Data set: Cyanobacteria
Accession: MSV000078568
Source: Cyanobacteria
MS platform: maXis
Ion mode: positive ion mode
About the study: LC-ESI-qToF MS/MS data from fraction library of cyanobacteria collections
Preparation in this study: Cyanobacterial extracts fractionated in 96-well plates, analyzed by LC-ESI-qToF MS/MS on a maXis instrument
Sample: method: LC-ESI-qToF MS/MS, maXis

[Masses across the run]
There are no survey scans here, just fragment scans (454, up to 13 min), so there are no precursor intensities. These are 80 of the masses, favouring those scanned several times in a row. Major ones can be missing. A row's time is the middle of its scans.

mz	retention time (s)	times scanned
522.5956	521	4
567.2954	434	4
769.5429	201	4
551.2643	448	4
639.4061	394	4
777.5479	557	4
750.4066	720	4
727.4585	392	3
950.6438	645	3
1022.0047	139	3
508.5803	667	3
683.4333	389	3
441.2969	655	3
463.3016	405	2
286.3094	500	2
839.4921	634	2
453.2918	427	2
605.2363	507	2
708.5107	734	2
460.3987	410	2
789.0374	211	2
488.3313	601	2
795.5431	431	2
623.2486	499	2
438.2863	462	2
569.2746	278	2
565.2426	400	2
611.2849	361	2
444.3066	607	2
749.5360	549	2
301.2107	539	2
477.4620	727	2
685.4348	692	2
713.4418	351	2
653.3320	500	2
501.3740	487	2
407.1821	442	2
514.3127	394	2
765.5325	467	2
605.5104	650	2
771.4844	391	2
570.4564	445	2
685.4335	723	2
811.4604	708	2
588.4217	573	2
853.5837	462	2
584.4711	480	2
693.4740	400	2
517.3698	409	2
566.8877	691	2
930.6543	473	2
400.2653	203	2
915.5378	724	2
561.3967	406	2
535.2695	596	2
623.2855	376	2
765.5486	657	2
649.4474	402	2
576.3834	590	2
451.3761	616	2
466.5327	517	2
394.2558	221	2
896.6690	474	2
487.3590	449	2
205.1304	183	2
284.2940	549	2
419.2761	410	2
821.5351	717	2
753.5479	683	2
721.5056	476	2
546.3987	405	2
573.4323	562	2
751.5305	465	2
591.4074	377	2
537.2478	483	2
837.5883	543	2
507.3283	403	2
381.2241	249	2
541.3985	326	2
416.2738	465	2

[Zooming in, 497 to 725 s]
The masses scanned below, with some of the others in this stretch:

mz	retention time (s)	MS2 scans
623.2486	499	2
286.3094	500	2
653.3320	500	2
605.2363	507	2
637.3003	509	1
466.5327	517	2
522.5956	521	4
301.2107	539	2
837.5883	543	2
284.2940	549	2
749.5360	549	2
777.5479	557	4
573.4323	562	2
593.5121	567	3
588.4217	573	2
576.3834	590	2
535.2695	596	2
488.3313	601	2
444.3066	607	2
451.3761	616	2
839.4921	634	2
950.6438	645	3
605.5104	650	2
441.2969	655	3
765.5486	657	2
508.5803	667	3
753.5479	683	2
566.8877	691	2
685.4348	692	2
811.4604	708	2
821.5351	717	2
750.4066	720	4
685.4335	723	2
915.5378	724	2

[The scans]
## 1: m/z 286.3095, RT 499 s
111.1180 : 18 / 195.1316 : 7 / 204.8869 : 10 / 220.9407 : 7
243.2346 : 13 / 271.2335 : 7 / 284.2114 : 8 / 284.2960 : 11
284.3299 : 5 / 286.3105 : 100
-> Ion formula probably C18H40NO+. A better scan would help confirm this.

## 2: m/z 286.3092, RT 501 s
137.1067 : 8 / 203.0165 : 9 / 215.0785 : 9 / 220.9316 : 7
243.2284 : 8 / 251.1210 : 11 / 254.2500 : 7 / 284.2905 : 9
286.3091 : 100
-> Ion formula probably C18H40NO+. A better scan would help confirm this.

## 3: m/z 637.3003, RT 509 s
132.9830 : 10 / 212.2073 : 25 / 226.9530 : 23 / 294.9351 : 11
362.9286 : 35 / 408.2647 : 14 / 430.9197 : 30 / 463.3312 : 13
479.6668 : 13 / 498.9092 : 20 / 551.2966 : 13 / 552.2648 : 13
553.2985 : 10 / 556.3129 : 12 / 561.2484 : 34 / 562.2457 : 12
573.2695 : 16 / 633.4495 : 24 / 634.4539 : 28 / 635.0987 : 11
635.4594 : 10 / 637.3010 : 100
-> Ion formula probably C33H51O8P2+. A better scan would help confirm this.

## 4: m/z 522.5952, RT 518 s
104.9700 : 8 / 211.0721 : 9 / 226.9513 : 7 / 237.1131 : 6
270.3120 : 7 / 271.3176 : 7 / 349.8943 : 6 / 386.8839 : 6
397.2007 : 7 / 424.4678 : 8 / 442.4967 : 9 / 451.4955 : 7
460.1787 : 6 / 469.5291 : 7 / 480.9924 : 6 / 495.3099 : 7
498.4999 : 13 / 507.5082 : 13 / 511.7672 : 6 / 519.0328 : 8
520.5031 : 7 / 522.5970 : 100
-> Ion formula probably C36H76N+. A better scan would help confirm this.

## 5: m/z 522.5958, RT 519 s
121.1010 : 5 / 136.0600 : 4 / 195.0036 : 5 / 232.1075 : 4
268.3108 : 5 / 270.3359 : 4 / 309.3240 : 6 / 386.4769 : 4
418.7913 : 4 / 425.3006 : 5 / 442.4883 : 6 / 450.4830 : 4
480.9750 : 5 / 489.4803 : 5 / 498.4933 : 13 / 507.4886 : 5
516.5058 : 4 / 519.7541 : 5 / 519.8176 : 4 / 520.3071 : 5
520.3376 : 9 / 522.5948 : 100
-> Ion formula probably C36H76N+. A better scan would help confirm this.

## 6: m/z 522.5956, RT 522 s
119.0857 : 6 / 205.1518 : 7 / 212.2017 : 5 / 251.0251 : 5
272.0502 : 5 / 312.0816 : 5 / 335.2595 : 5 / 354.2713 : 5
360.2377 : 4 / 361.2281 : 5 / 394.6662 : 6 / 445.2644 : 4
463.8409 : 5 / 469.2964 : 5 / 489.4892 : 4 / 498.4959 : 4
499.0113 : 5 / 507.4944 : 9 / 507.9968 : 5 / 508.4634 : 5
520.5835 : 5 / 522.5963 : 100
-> Ion formula probably C36H76N+. A better scan would help confirm this.

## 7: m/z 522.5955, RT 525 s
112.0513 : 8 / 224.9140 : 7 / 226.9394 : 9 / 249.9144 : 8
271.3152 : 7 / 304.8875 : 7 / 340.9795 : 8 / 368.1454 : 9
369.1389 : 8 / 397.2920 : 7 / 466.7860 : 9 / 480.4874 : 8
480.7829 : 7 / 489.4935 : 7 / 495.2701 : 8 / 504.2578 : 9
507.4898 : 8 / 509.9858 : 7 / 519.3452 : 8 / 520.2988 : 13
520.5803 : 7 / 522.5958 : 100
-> Ion formula probably C36H76N+. A better scan would help confirm this.

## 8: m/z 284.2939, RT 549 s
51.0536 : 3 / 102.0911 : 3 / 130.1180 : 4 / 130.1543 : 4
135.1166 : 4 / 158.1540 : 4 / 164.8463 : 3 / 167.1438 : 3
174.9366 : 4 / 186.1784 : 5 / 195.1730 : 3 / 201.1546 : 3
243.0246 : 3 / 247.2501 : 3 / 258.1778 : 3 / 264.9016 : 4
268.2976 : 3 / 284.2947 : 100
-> Composition C18H38NO+; not identified further. A better scan would help confirm this.

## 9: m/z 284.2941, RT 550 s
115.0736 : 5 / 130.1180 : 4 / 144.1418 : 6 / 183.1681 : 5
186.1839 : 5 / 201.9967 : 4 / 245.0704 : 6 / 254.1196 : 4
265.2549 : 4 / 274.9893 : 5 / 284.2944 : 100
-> Ion formula probably C18H38NO+.

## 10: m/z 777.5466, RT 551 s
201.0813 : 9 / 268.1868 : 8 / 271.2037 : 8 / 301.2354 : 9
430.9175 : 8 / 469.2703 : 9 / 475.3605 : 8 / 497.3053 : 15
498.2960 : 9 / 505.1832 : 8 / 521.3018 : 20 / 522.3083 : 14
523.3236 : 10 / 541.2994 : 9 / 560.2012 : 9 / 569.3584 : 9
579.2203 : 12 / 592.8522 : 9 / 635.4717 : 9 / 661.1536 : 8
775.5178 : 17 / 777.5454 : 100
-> Ion formula probably C45H78O8P+. This ion alone may not settle the call.

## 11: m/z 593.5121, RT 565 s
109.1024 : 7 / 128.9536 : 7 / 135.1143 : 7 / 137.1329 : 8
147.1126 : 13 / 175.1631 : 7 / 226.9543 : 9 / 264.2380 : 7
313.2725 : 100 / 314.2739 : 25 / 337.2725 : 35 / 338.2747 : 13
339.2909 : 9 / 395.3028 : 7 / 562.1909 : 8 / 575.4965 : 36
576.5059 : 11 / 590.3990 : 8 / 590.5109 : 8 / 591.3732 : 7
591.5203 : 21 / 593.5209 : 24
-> Ion formula probably C37H69O5+.
Peak formulas, by exact mass:
  575.4965 C37H67O4+
  339.2909 C21H39O3+
  337.2725 C21H37O3+
  313.2725 C19H37O3+
  137.1329 C10H17+
  109.1024 C8H13+

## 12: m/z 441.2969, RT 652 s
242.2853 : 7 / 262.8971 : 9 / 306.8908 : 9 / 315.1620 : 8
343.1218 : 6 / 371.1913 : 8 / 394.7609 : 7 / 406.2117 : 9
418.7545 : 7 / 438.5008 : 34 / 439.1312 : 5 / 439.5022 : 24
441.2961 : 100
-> Ion formula probably C26H42NaO4+. A better scan would help confirm this.

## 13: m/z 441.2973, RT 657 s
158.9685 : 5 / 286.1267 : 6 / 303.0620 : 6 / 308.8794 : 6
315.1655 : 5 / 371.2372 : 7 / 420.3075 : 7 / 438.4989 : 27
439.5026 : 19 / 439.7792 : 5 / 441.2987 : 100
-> Ion formula probably C26H42NaO4+. A better scan would help confirm this.

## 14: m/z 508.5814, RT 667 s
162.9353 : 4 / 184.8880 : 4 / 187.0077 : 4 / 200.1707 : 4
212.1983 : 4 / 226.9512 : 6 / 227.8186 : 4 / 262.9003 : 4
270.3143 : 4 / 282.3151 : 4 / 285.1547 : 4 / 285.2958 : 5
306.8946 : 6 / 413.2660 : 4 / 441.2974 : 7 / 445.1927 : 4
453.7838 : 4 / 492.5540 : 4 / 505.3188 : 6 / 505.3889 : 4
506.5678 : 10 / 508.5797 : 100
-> Ion formula probably C35H74N+.

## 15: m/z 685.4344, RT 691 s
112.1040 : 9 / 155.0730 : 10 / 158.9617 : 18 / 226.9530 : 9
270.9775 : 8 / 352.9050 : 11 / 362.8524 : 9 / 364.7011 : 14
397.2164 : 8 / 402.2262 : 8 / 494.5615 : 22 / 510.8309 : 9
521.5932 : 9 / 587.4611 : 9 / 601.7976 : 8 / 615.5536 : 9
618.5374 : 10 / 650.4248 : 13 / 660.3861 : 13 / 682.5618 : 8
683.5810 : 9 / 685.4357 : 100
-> Ion formula probably C42H63NaO4P+. This ion alone may not settle the call.

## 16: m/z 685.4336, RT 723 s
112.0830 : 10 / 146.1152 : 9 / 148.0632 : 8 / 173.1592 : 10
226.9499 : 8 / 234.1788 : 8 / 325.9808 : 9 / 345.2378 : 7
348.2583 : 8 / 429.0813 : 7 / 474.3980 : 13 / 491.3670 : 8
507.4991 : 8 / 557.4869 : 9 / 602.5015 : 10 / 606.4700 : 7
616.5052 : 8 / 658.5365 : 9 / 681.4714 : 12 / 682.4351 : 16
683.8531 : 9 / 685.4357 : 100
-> Ion formula probably C42H63NaO4P+. This ion alone may not settle the call.

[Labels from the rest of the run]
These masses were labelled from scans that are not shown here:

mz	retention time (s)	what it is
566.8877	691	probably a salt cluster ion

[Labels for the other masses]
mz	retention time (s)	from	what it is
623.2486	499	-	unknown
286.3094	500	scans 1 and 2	tentatively C18H40NO+
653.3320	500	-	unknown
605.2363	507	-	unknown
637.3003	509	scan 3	tentatively C33H51O8P2+
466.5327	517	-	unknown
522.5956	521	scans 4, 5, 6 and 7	tentatively C36H76N+
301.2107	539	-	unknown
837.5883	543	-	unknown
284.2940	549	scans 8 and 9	probably C18H38NO+
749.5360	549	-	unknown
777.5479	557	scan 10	tentatively C45H78O8P+
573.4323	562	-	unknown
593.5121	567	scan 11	tentatively C37H69O5+
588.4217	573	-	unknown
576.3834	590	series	likely a PEG-type polymer or detergent, one of a series with steps of C2H4O
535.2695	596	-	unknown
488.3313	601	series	likely a PEG-type polymer or detergent, one of a series with steps of C2H4O
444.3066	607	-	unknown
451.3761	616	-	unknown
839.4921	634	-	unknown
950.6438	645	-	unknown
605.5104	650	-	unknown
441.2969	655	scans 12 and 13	tentatively C26H42NaO4+
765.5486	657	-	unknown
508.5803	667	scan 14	tentatively C35H74N+
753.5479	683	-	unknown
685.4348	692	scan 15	tentatively C42H63NaO4P+
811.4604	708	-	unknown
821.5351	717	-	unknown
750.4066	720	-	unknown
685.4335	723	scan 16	tentatively C42H63NaO4P+
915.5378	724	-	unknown